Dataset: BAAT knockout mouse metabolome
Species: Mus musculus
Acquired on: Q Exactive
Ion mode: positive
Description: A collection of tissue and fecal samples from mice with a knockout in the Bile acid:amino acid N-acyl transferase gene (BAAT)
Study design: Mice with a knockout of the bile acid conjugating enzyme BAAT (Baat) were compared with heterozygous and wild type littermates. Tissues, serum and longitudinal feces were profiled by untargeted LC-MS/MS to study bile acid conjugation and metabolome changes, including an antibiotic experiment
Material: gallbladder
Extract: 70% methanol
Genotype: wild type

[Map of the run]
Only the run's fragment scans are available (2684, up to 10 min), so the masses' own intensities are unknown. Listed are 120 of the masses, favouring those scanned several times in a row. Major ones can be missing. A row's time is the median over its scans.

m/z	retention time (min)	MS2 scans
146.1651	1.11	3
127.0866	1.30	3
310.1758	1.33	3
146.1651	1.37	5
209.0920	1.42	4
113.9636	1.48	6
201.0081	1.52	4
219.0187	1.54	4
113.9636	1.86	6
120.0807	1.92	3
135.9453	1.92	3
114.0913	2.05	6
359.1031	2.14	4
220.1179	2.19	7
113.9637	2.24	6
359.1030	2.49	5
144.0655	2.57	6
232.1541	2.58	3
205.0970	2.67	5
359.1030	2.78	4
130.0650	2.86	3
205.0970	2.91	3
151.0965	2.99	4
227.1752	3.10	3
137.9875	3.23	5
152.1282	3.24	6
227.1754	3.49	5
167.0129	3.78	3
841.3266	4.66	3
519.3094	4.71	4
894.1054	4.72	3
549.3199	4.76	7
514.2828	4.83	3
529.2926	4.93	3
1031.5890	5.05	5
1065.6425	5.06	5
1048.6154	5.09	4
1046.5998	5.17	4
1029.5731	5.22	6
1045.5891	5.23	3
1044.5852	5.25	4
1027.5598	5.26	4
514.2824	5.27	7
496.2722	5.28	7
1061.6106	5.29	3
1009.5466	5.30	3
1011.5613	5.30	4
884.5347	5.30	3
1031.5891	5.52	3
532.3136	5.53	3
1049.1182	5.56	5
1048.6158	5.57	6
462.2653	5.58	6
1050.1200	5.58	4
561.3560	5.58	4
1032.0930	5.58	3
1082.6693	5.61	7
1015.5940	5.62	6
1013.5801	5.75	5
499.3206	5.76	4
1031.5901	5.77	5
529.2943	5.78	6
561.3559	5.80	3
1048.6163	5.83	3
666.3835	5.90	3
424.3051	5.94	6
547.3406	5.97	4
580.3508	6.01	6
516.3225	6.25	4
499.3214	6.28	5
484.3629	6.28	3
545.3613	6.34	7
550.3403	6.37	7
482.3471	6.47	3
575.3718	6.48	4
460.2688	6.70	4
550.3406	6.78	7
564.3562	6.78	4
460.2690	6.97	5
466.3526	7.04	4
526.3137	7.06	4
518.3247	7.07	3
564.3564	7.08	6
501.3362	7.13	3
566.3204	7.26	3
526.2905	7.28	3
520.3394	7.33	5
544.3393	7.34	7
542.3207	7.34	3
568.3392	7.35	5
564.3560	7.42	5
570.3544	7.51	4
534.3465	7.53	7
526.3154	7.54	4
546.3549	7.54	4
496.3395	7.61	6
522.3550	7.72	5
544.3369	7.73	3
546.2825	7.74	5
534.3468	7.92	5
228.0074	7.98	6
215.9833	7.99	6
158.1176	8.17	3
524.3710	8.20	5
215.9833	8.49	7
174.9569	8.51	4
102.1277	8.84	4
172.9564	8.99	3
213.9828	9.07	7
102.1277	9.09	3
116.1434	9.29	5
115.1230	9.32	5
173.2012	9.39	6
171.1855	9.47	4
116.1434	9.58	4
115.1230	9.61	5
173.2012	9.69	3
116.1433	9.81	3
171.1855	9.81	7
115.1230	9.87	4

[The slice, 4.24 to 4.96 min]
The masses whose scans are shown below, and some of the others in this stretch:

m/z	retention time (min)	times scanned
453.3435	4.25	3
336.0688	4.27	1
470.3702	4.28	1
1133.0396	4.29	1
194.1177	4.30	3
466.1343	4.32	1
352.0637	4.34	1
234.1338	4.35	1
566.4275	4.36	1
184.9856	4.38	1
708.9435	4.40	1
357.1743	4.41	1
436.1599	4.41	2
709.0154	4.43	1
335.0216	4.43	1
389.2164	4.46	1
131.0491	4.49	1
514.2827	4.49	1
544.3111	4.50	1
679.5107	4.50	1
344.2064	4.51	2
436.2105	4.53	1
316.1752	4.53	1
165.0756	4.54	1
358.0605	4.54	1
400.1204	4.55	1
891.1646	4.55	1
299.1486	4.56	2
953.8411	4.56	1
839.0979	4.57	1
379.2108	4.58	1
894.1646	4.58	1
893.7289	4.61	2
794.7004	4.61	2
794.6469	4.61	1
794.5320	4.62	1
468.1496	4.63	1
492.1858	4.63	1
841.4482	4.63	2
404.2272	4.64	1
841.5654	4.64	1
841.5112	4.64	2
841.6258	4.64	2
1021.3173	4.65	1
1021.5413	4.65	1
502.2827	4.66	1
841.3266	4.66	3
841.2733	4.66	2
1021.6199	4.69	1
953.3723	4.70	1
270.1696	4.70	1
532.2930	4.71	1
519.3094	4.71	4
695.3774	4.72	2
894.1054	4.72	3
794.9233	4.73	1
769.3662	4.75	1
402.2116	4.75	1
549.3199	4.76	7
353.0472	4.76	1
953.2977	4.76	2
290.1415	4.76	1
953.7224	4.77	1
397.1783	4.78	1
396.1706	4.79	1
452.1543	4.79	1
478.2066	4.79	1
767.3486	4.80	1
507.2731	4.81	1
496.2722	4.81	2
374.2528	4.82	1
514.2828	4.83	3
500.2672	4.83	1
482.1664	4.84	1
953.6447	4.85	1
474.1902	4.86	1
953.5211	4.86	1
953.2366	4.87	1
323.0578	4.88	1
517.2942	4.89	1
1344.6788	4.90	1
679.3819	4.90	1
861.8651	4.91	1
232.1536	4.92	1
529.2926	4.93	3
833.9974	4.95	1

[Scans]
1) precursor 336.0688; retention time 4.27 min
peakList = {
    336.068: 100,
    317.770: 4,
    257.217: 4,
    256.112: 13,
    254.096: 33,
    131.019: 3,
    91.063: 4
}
Tentative composition C19H14NO3S+. This scan alone may not settle the call. Confidence 0.70.
Ranked candidates for C19H13NO3S [M+H]+: 3-benzo[b]quinolizin-5-ium-11-ylbenzenesulfonic acid, O=S(=O)([O-])c1cccc(-c2c3ccccc3c[n+]3ccccc23)c1 0.24; 2-phenanthridin-6-ylbenzenesulfonic acid, O=S(=O)(O)c1ccccc1-c1nc2ccccc2c2ccccc12 0.08; other 0.68
Fragment ions: m/z 254.096 C19H12N+ (H2O3S lost); m/z 256.112 C19H14N+ (SO3 lost); m/z 336.068 C19H14NO3S+ (precursor)

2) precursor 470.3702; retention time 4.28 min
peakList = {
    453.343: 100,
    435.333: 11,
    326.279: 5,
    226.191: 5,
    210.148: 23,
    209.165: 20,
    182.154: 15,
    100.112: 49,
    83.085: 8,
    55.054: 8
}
[M+NH4]+ of C24H44N4O4; best candidate, uncertain: O=C1CCCCC(=O)NCCCCCCNC(=O)CCCCC(=O)NCCCCCCN1. Confidence 0.67. Class: Lactams.
Ranked candidates for C24H44N4O4 [M+NH4]+: O=C1CCCCC(=O)NCCCCCCNC(=O)CCCCC(=O)NCCCCCCN1 0.67; other 0.33
Fragment ions: m/z 55.054 C4H7+; m/z 83.085 C6H11+; m/z 100.112 C6H14N+; m/z 182.154 C11H20NO+; m/z 209.165 C12H21N2O+; m/z 210.148 C12H20NO2+; m/z 226.191 C12H24N3O+; m/z 326.279 C18H36N3O2+; m/z 435.333 C24H43N4O3+ (H2O + NH3 lost); m/z 453.343 C24H45N4O4+ (NH3 lost)

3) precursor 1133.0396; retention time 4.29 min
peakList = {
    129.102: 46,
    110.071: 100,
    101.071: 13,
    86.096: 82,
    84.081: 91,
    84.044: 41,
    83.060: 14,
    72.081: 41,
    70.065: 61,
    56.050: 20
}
Small ions: 129.102 C6H13N2O+, 110.071 C5H8N3+, 101.071 C4H9N2O+, 86.096 C5H12N+, 84.081 C5H10N+, 84.044 C4H6NO+, 83.060 C4H7N2+, 72.081 C4H10N+, 70.065 C4H8N+, 56.050 C3H6N+. No formula scored well. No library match.

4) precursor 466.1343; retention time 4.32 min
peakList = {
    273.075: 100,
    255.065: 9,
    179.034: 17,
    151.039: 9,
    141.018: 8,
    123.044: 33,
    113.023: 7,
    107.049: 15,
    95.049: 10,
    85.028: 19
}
Likely formula C21H20O11 ([M+NH4]+, ion C21H24NO11+). Confidence 0.99.
Fragment ions: m/z 85.028 C4H5O2+; m/z 95.049 C6H7O+; m/z 107.049 C7H7O+; m/z 113.023 C5H5O3+; m/z 123.044 C7H7O2+; m/z 141.018 C6H5O4+; m/z 151.039 C8H7O3+; m/z 179.034 C9H7O4+; m/z 255.065 C15H11O4+; m/z 273.075 C15H13O5+

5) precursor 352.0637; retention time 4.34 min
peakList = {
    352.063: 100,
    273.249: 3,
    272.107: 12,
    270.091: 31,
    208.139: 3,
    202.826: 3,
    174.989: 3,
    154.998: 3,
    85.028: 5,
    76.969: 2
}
Tentative composition C19H14NO4S+. Confidence 0.72.
Ranked candidates for C19H13NO4S [M+H]+: O=C1Nc2ccc(S(=O)(=O)O)cc2C1=Cc1ccc2ccccc2c1 0.09; 2-(3-iminoxanthen-9-yl)benzenesulfonic acid, N=c1ccc2c(-c3ccccc3S(=O)(=O)O)c3ccccc3oc-2c1 0.03; other 0.88
Fragment ions: m/z 76.969 CHO2S+; m/z 85.028 C4H5O2+; m/z 270.091 C19H12NO+ (H2O3S lost); m/z 272.107 C19H14NO+ (SO3 lost); m/z 352.063 C19H14NO4S+ (precursor)

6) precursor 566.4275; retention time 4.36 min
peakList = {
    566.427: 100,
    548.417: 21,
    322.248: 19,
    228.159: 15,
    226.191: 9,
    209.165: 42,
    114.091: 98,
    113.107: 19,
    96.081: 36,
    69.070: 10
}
[M+H]+ of C30H55N5O5; best candidate, uncertain: O=C1CCCCCNC(=O)CCCCCNC(=O)CCCCCNC(=O)CCCCCNC(=O)CCCCCN1. Confidence 0.57.
Ranked candidates for C30H55N5O5 [M+H]+: O=C1CCCCCNC(=O)CCCCCNC(=O)CCCCCNC(=O)CCCCCNC(=O)CCCCCN1 0.57; other 0.43
Fragment ions: m/z 69.070 C5H9+; m/z 96.081 C6H10N+; m/z 113.107 C6H13N2+; m/z 114.091 C6H12NO+; m/z 209.165 C12H21N2O+; m/z 226.191 C12H24N3O+; m/z 228.159 C12H22NO3+; m/z 322.248 C18H32N3O2+; m/z 548.417 C30H54N5O4+ (H2O lost); m/z 566.427 C30H56N5O5+ (precursor)

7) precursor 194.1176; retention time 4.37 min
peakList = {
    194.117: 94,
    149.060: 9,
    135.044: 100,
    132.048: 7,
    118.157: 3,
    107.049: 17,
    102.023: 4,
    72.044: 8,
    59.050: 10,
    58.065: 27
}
[M]+ of C11H16NO2; best candidate, uncertain: (4-carboxyphenyl)methyl-trimethylazanium, C[N+](C)(C)Cc1ccc(C(=O)O)cc1. Confidence 0.55.
Ranked candidates for C11H16NO2 [M]+: (4-carboxyphenyl)methyl-trimethylazanium, C[N+](C)(C)Cc1ccc(C(=O)O)cc1 0.55; (3-carboxyphenyl)methyl-trimethylazanium, C[N+](C)(C)Cc1cccc(C(=O)O)c1 0.06; other 0.39
Fragment ions: m/z 58.065 C3H8N+; m/z 59.050 C3H7O+; m/z 72.044 C3H6NO+; m/z 107.049 C7H7O+ (C4H9NO lost); m/z 135.044 C8H7O2+ (C3H9N lost); m/z 149.060 C9H9O2+ (C2H7N lost); m/z 194.117 C11H16NO2+ (precursor)

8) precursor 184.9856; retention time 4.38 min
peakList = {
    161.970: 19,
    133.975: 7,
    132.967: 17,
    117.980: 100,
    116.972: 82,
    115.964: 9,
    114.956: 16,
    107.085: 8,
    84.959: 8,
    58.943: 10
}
Likely inorganic or metal-containing ion. Confidence 0.80.

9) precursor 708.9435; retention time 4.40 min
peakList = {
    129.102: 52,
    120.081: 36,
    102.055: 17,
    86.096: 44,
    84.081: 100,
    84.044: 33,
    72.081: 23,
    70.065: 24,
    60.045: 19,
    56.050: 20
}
Small ions: 129.102 C6H13N2O+, 120.081 C8H10N+, 102.055 C4H8NO2+, 86.096 C5H12N+, 84.081 C5H10N+, 84.044 C4H6NO+, 72.081 C4H10N+, 70.065 C4H8N+, 60.045 C2H6NO+, 56.050 C3H6N+. No formula scored well. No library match.

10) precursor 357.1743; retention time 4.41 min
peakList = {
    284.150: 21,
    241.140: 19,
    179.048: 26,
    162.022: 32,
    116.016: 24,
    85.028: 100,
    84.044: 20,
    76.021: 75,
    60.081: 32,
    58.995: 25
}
Small ions: 85.028 C4H5O2+, 84.044 C4H6NO+, 60.081 C3H10N+. No formula scored well. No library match.

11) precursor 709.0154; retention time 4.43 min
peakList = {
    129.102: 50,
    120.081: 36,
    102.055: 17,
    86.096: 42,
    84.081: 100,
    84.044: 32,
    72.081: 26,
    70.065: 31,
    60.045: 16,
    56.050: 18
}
Small ions: 129.102 C6H13N2O+, 120.081 C8H10N+, 102.055 C4H8NO2+, 86.096 C5H12N+, 84.081 C5H10N+, 84.044 C4H6NO+, 72.081 C4H10N+, 70.065 C4H8N+, 60.045 C2H6NO+, 56.050 C3H6N+. No formula scored well. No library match.

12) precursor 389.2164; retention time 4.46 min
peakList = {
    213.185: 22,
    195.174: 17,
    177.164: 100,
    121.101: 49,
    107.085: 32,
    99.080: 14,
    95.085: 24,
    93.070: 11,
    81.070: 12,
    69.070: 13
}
Likely formula C19H32O8 ([M+H]+, ion C19H33O8+). Confidence 0.86.
Fragment ions: m/z 69.070 C5H9+; m/z 81.070 C6H9+; m/z 93.070 C7H9+; m/z 95.085 C7H11+; m/z 99.080 C6H11O+; m/z 107.085 C8H11+; m/z 121.101 C9H13+; m/z 177.164 C13H21+; m/z 195.174 C13H23O+; m/z 213.185 C13H25O2+

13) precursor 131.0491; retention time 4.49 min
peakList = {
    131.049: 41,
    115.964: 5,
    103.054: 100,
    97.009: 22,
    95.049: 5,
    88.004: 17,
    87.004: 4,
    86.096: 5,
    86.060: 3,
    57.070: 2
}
[M+H-H2O]+ of C9H8O2; best candidate, uncertain: Cinnamic acid, O=C(O)C=Cc1ccccc1. Confidence 0.68.
Ranked candidates for C9H8O2 [M+H-H2O]+: Cinnamic acid, O=C(O)C=Cc1ccccc1 0.68; other 0.32
Fragment ions: m/z 103.054 C8H7+ (CO lost); m/z 131.049 C9H7O+ (precursor)

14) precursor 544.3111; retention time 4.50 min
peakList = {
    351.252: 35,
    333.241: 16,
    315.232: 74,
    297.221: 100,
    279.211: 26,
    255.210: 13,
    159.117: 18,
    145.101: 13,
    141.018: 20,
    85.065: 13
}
Likely formula C27H42O10 ([M+NH4]+, ion C27H46NO10+). Confidence 0.87. Class: Steroids and steroid derivatives. This scan alone may not settle the call.
Fragment ions: m/z 85.065 C5H9O+; m/z 141.018 C6H5O4+; m/z 145.101 C11H13+; m/z 159.117 C12H15+; m/z 255.210 C19H27+; m/z 279.211 C21H27+; m/z 297.221 C21H29O+; m/z 315.232 C21H31O2+; m/z 333.241 C21H33O3+; m/z 351.252 C21H35O4+

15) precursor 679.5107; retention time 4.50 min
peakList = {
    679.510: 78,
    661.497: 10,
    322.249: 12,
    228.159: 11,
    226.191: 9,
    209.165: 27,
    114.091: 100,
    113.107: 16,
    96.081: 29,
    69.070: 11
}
[M+H]+ of C36H66N6O6, probably O=C1CCCCCNC(=O)CCCCCNC(=O)CCCCCNC(=O)CCCCCNC(=O)CCCCCNC(=O)CCCCCN1. Confidence 0.73. Class: Lactams.
Ranked candidates for C36H66N6O6 [M+H]+: O=C1CCCCCNC(=O)CCCCCNC(=O)CCCCCNC(=O)CCCCCNC(=O)CCCCCNC(=O)CCCCCN1 0.73; other 0.27
Fragment ions: m/z 69.070 C5H9+; m/z 96.081 C6H10N+; m/z 113.107 C6H13N2+; m/z 114.091 C6H12NO+; m/z 209.165 C12H21N2O+; m/z 226.191 C12H24N3O+; m/z 228.159 C12H22NO3+; m/z 322.249 C18H32N3O2+; m/z 679.510 C36H67N6O6+ (precursor)

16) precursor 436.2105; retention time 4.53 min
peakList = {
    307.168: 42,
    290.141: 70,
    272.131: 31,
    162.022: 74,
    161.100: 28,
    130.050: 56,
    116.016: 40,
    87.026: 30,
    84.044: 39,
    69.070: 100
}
Likely formula C18H33N3O7S ([M+H]+, ion C18H34N3O7S+). Confidence 0.96. Class: Carboxylic acids and derivatives.
Fragment ions: m/z 69.070 C5H9+; m/z 84.044 C4H6NO+; m/z 87.026 C4H7S+; m/z 116.016 C4H6NOS+; m/z 130.050 C5H8NO3+; m/z 161.100 C8H17OS+; m/z 162.022 C5H8NO3S+; m/z 272.131 C13H22NO3S+; m/z 290.141 C13H24NO4S+; m/z 307.168 C13H27N2O4S+

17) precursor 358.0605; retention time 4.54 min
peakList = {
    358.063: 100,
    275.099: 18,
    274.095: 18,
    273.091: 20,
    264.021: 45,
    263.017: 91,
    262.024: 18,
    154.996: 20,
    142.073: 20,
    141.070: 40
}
Likely metal adduct ion. Confidence 0.66.

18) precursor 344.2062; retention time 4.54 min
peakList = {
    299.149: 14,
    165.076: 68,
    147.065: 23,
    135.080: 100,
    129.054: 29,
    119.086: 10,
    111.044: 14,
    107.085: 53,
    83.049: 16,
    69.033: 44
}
Tentative composition C17H30NO6+. Confidence 0.64.
Fragment ions: m/z 69.033 C4H5O+; m/z 83.049 C5H7O+; m/z 107.085 C8H11+; m/z 111.044 C6H7O2+; m/z 119.086 C9H11+; m/z 129.054 C6H9O3+; m/z 135.080 C9H11O+; m/z 147.065 C6H11O4+; m/z 165.076 C6H13O5+; m/z 299.149 C15H23O6+ (C2H7N lost)

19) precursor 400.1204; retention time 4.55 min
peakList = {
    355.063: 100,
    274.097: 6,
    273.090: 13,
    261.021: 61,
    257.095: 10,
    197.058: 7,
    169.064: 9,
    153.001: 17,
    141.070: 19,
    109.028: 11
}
Tentative composition C21H22NO5S+. Confidence 0.77.
Fragment ions: m/z 109.028 C6H5O2+; m/z 141.070 C11H9+; m/z 153.001 C7H5O2S+; m/z 169.064 C12H9O+; m/z 257.095 C19H13O+; m/z 261.021 C13H9O4S+; m/z 273.090 C19H13O2+; m/z 355.063 C19H15O5S+ (C2H7N lost)

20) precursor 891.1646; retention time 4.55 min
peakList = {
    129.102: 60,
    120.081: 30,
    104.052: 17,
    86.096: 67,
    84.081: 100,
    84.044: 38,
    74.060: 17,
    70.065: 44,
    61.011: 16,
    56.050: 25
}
Small ions: 129.102 C6H13N2O+, 120.081 C8H10N+, 86.096 C5H12N+, 84.081 C5H10N+, 84.044 C4H6NO+, 74.060 C3H8NO+, 70.065 C4H8N+, 56.050 C3H6N+. No formula scored well. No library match.

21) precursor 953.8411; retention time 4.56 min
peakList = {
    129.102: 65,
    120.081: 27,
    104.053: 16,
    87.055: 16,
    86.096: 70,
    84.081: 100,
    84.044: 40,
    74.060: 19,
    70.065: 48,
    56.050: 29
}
Small ions: 129.102 C6H13N2O+, 120.081 C8H10N+, 87.055 C3H7N2O+, 86.096 C5H12N+, 84.081 C5H10N+, 84.044 C4H6NO+, 74.060 C3H8NO+, 70.065 C4H8N+, 56.050 C3H6N+. No formula scored well. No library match.

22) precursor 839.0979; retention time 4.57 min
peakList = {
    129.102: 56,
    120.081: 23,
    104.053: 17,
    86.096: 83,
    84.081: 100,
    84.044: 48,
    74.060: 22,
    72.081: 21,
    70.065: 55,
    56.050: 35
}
Small ions: 129.102 C6H13N2O+, 120.081 C8H10N+, 86.096 C5H12N+, 84.081 C5H10N+, 84.044 C4H6NO+, 74.060 C3H8NO+, 72.081 C4H10N+, 70.065 C4H8N+, 56.050 C3H6N+. No formula scored well. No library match.

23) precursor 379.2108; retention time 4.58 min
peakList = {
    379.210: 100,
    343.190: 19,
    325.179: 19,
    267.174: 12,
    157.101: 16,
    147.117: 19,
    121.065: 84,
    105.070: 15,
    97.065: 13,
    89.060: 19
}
Likely formula C21H30O6 ([M+H]+, ion C21H31O6+). Confidence 0.93. Class: Steroids and steroid derivatives.
Ranked candidates for C21H30O6 [M+H]+: CC12CCC(=O)C=C1CCC1C2C(O)CC2(C)C1CCC2(O)C(=O)C(O)O 0.14; 18-hydroxycortisol, CC12CCC(=O)C=C1CCC1C2C(O)CC2(CO)C1CCC2(O)C(=O)CO 0.08; CC12CCC(=O)C=C1CC(O)C1C2C(O)CC2(C)C1CCC2(O)C(=O)CO 0.05; CC12CCC(=O)C=C1CCC1C2C(O)CC23COC(O)(CO)C2(O)CCC13 0.05; CC12CCC(=O)C=C1CCC1C2C(O)CC2(C)C(O)(C(=O)CO)CCC12O 0.04; other 0.64
Fragment ions: m/z 97.065 C6H9O+; m/z 105.070 C8H9+; m/z 121.065 C8H9O+; m/z 147.117 C11H15+; m/z 157.101 C12H13+; m/z 267.174 C19H23O+; m/z 325.179 C21H25O3+ (3 H2O lost); m/z 343.190 C21H27O4+ (2 H2O lost); m/z 379.210 C21H31O6+ (precursor)

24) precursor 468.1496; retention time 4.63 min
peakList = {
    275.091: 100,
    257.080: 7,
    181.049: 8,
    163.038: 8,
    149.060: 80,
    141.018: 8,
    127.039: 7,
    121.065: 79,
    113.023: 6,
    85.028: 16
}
Likely formula C21H22O11 ([M+NH4]+, ion C21H26NO11+). Confidence 0.99. Class: Stilbenes.
Fragment ions: m/z 85.028 C4H5O2+; m/z 113.023 C5H5O3+; m/z 121.065 C8H9O+; m/z 127.039 C6H7O3+; m/z 141.018 C6H5O4+; m/z 149.060 C9H9O2+; m/z 163.038 C9H7O3+; m/z 181.049 C9H9O4+; m/z 257.080 C15H13O4+; m/z 275.091 C15H15O5+

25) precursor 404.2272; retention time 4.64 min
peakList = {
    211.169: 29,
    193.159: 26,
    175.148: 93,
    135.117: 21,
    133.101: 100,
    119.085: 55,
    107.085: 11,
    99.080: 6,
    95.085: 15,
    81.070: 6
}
Likely formula C19H30O8 ([M+NH4]+, ion C19H34NO8+). Confidence 0.97.
Fragment ions: m/z 81.070 C6H9+; m/z 95.085 C7H11+; m/z 99.080 C6H11O+; m/z 107.085 C8H11+; m/z 119.085 C9H11+; m/z 133.101 C10H13+; m/z 135.117 C10H15+; m/z 175.148 C13H19+; m/z 193.159 C13H21O+; m/z 211.169 C13H23O2+

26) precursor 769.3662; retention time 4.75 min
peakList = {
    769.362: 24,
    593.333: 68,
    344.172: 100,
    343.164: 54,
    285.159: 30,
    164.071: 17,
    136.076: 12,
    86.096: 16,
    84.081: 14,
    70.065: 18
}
Tentative composition C38H50N8NaO8+. Another ion of the same compound would help confirm this. Confidence 0.56.
Fragment ions: m/z 70.065 C4H8N+; m/z 84.081 C5H10N+; m/z 86.096 C5H12N+; m/z 136.076 C8H10NO+; m/z 164.071 C9H10NO2+; m/z 285.159 C17H21N2O2+; m/z 769.362 C38H50N8NaO8+ (precursor)

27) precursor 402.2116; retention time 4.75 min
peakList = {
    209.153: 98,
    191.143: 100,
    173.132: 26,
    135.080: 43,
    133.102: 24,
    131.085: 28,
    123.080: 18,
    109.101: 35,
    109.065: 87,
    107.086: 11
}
Likely formula C19H28O8 ([M+NH4]+, ion C19H32NO8+). Confidence 0.90.
Fragment ions: m/z 107.086 C8H11+; m/z 109.065 C7H9O+; m/z 109.101 C8H13+; m/z 123.080 C8H11O+; m/z 131.085 C10H11+; m/z 133.102 C10H13+; m/z 135.080 C9H11O+; m/z 173.132 C13H17+; m/z 191.143 C13H19O+; m/z 209.153 C13H21O2+

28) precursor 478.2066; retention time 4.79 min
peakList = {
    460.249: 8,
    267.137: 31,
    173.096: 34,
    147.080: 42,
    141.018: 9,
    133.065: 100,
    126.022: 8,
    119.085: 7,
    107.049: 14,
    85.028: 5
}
Likely formula C24H28O9 ([M+NH4]+, ion C24H32NO9+). Confidence 0.97.
Fragment ions: m/z 85.028 C4H5O2+; m/z 107.049 C7H7O+; m/z 119.085 C9H11+; m/z 133.065 C9H9O+; m/z 141.018 C6H5O4+; m/z 147.080 C10H11O+; m/z 173.096 C12H13O+; m/z 267.137 C18H19O2+

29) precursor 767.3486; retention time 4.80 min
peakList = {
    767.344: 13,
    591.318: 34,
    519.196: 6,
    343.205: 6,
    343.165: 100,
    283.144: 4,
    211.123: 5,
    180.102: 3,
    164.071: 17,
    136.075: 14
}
Tentative composition C39H51N4O12+. Confidence 0.51.
Fragment ions: m/z 136.075 C8H10NO+; m/z 164.071 C9H10NO2+; m/z 211.123 C14H15N2+; m/z 283.144 C17H19N2O2+; m/z 343.165 C19H23N2O4+; m/z 343.205 C25H27O+; m/z 519.196 C25H31N2O10+; m/z 591.318 C33H43N4O6+; m/z 767.344 C39H51N4O12+ (precursor)

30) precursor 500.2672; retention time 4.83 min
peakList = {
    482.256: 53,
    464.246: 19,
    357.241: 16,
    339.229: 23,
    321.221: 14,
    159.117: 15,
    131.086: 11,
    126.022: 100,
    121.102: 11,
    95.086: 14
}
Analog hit: taurohyocholic acid | CC(CCC(=O)NCCS(=O)(=O)O)C1CCC2C3C(O)C(O)C4CC(O)CCC4(C)C3CCC12C | [M+H-H2O]+ | delta +1.9793 | +O -CH2. That gives C25H42NO7S+. The formula is firmer than the structure.
Fragment ions: m/z 95.086 C7H11+; m/z 121.102 C9H13+; m/z 126.022 C2H8NO3S+; m/z 131.086 C10H11+; m/z 159.117 C12H15+; m/z 321.221 C23H29O+; m/z 357.241 C23H33O3+; m/z 464.246 C25H38NO5S+ (2 H2O lost); m/z 482.256 C25H40NO6S+ (H2O lost)

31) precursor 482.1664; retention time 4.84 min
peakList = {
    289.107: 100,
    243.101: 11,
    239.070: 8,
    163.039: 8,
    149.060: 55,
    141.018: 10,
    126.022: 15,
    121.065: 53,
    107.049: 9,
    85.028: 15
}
Likely formula C22H24O11 ([M+NH4]+, ion C22H28NO11+). Confidence 0.96.
Fragment ions: m/z 85.028 C4H5O2+; m/z 107.049 C7H7O+; m/z 121.065 C8H9O+; m/z 141.018 C6H5O4+; m/z 149.060 C9H9O2+; m/z 163.039 C9H7O3+; m/z 239.070 C15H11O3+; m/z 243.101 C15H15O3+; m/z 289.107 C16H17O5+

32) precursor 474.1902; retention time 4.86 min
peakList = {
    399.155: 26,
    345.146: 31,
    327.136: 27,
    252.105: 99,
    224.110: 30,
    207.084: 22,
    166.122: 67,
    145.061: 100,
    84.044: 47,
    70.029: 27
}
Small ions: 166.122 C10H16NO+, 145.061 C5H9N2O3+, 84.044 C4H6NO+, 70.029 C3H4NO+. Candidate ion formulas, none certain: C20H32N3O8S+ 0.39. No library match.

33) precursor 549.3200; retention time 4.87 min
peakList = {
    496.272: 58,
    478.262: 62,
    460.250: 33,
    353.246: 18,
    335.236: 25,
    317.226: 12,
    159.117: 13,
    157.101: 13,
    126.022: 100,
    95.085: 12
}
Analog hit: Taurocholic acid | CC(CCC(O)=NCCS(=O)(=O)O)C1CCC2C3C(O)CC4CC(O)CCC4(C)C3CC(O)C12C | [M+NH4]+ | delta +15.9949 | +O. Ion C26H49N2O8S+, neutral C26H45NO8S. Reads as an extra oxygen (hydroxylated or oxidized form). The scaffold is a hypothesis.
Fragment ions: m/z 95.085 C7H11+; m/z 126.022 C2H8NO3S+; m/z 157.101 C12H13+; m/z 159.117 C12H15+; m/z 478.262 C26H40NO5S+; m/z 496.272 C26H42NO6S+ (2 H2O + NH3 lost)

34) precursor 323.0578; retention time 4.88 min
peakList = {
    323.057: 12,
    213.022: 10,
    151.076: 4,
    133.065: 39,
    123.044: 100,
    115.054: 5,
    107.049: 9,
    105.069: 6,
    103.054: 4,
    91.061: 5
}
Likely formula C15H14O6S ([M+H]+, ion C15H15O6S+). Confidence 0.96.
Ranked candidates for C15H14O6S [M+H]+: O=S(=O)(O)Oc1ccc(C2COc3cc(O)ccc3C2)cc1 0.31; other 0.69
Fragment ions: m/z 105.069 C8H9+; m/z 107.049 C7H7O+; m/z 115.054 C9H7+; m/z 123.044 C7H7O2+; m/z 133.065 C9H9O+; m/z 213.022 C9H9O4S+; m/z 323.057 C15H15O6S+ (precursor)

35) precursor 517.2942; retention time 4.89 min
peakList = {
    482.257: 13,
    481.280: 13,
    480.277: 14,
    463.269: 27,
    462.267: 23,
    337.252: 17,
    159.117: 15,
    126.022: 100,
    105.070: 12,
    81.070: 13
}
Ion formula C25H45N2O7S+; adduct and structure open. Another ion of the same compound would help confirm this. Confidence 0.92.
Fragment ions: m/z 81.070 C6H9+; m/z 105.070 C8H9+; m/z 126.022 C2H8NO3S+; m/z 159.117 C12H15+; m/z 482.257 C25H40NO6S+ (H2O + NH3 lost)

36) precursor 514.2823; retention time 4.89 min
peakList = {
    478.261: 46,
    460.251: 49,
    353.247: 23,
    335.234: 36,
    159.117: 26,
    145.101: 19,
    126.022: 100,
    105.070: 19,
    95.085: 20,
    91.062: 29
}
Comes out with scan 33, and together they fit one molecule, C26H45NO8S, as [M+NH4]+ there and [M+H-H2O]+ here. That would make the ion C26H44NO7S+.
Fragment ions: m/z 95.085 C7H11+; m/z 105.070 C8H9+; m/z 126.022 C2H8NO3S+; m/z 145.101 C11H13+; m/z 159.117 C12H15+; m/z 353.247 C24H33O2+; m/z 460.251 C26H38NO4S+ (3 H2O lost); m/z 478.261 C26H40NO5S+ (2 H2O lost)

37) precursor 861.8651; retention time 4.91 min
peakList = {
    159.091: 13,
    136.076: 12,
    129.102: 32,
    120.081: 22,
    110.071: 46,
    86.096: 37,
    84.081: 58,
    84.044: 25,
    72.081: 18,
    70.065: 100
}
Small ions: 159.091 C10H11N2+, 136.076 C8H10NO+, 129.102 C6H13N2O+, 120.081 C8H10N+, 110.071 C5H8N3+, 86.096 C5H12N+, 84.081 C5H10N+, 84.044 C4H6NO+, 72.081 C4H10N+, 70.065 C4H8N+. No formula scored well. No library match.

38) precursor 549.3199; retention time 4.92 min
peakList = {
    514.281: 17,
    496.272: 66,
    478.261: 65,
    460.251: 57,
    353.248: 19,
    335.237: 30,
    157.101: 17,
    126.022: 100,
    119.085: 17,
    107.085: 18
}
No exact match. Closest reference: a known compound, CC(CCC(=O)O)C1CCC2C3C(O)CC4CC(NCCS(=O)(=O)O)CCC4(C)C3CC(O)C12C ([M+NH4]+ 533.3255), shifted by +15.9949 (+O). So [M+NH4]+ of C26H45NO8S. The scaffold is a hypothesis.
Fragment ions: m/z 107.085 C8H11+; m/z 119.085 C9H11+; m/z 126.022 C2H8NO3S+; m/z 157.101 C12H13+; m/z 460.251 C26H38NO4S+; m/z 478.261 C26H40NO5S+; m/z 496.272 C26H42NO6S+ (2 H2O + NH3 lost); m/z 514.281 C26H44NO7S+ (H2O + NH3 lost)

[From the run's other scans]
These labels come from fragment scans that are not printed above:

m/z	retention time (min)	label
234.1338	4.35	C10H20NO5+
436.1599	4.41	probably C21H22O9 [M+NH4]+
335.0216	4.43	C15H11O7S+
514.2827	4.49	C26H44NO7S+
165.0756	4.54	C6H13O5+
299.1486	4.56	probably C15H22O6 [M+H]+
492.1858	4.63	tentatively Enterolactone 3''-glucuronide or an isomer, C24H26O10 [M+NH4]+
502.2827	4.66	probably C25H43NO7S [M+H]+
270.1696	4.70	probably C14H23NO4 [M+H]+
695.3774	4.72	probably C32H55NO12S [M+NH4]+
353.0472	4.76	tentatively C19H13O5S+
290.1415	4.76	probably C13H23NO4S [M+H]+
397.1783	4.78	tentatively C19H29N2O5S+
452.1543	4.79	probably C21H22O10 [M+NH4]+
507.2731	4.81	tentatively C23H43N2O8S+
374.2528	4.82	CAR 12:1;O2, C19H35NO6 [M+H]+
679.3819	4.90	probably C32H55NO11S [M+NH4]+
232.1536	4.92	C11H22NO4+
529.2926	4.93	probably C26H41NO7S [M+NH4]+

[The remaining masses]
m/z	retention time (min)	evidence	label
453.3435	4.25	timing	probably [M+H]+ of the molecule that gives 470.3702 (tentatively O=C1CCCCC(=O)NCCCCCCNC(=O)CCCCC(=O)NCCCCCCN1), usually a lab contaminant
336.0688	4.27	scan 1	tentatively C19H14NO3S+
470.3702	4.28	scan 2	tentatively O=C1CCCCC(=O)NCCCCCCNC(=O)CCCCC(=O)NCCCCCCN1, C24H44N4O4 [M+NH4]+, usually a lab contaminant
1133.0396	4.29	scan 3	no label
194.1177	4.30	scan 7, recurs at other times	tentatively (4-carboxyphenyl)methyl-trimethylazanium, C11H16NO2 [M]+, usually a lab contaminant (perhaps background, or a peak's tail)
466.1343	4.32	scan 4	probably C21H20O11 [M+NH4]+
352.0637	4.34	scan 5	tentatively C19H14NO4S+
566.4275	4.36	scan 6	tentatively O=C1CCCCCNC(=O)CCCCCNC(=O)CCCCCNC(=O)CCCCCNC(=O)CCCCCN1, C30H55N5O5 [M+H]+, usually a lab contaminant
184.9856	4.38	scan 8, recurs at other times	probably an inorganic or metal-containing ion (perhaps background, or a peak's tail)
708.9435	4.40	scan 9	no label
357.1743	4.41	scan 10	no label
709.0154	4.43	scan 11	no label
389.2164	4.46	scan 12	probably C19H32O8 [M+H]+
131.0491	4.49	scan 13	tentatively Cinnamic acid, C9H8O2 [M+H-H2O]+
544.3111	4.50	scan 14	probably C27H42O10 [M+NH4]+
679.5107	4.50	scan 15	likely O=C1CCCCCNC(=O)CCCCCNC(=O)CCCCCNC(=O)CCCCCNC(=O)CCCCCNC(=O)CCCCCN1, C36H66N6O6 [M+H]+, usually a lab contaminant
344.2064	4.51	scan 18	tentatively C17H30NO6+
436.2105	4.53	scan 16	probably C18H33N3O7S [M+H]+
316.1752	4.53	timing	probably [M+NH4]+ of the molecule that gives 299.1486 (C15H22O6)
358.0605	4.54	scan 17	probably a metal adduct ion
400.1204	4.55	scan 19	tentatively C21H22NO5S+
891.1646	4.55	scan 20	no label
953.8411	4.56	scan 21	no label
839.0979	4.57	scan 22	no label
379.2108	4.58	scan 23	probably C21H30O6 [M+H]+
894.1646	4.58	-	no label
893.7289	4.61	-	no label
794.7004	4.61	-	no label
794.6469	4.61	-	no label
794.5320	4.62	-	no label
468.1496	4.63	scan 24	probably C21H22O11 [M+NH4]+
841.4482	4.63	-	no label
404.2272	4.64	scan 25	probably C19H30O8 [M+NH4]+
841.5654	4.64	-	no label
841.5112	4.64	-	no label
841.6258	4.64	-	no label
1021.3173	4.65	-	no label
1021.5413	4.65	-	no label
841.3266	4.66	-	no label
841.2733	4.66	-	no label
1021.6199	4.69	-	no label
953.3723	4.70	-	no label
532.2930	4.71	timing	probably [M+H]+ of the molecule that gives 549.3199 (C26H45NO8S)
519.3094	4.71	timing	probably [M+NH4]+ of the molecule that gives 502.2827 (C25H43NO7S)
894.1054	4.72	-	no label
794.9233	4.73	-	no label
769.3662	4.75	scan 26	tentatively C38H50N8NaO8+
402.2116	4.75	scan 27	probably C19H28O8 [M+NH4]+
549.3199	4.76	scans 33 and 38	probably C26H45NO8S [M+NH4]+
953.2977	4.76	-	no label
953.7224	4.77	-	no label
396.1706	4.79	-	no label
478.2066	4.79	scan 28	probably C24H28O9 [M+NH4]+
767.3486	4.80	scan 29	tentatively C39H51N4O12+
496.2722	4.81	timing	probably [M+H-2H2O]+ of the molecule that gives 549.3199 (C26H45NO8S)
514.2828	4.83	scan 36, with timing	probably [M+H-H2O]+ of the molecule that gives 549.3199 (C26H45NO8S)
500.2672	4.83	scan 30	C25H42NO7S+
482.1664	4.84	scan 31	probably C22H24O11 [M+NH4]+
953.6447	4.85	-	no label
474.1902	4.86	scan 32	no label
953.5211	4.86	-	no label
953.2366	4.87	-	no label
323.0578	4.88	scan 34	probably C15H14O6S [M+H]+
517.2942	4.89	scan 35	probably C25H45N2O7S+
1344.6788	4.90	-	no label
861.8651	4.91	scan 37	no label
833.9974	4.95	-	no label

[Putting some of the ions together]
- At 4.28 min, 2 masses probably come from one molecule, tentatively O=C1CCCCC(=O)NCCCCCCNC(=O)CCCCC(=O)NCCCCCCN1 (C24H44N4O4), usually a lab contaminant: 470.3702 [M+NH4]+ and 453.3435 [M+H]+.
- At 4.56 min, 2 masses probably come from one molecule, C15H22O6: 299.1486 [M+H]+ and 316.1752 [M+NH4]+.
- At 4.66 min, 2 masses probably come from one molecule, C25H43NO7S: 502.2827 [M+H]+ and 519.3094 [M+NH4]+.
- At 4.76 min, 4 masses probably come from one molecule, C26H45NO8S: 549.3199 [M+NH4]+, 532.2930 [M+H]+, 514.2828 [M+H-H2O]+ and 496.2722 [M+H-2H2O]+.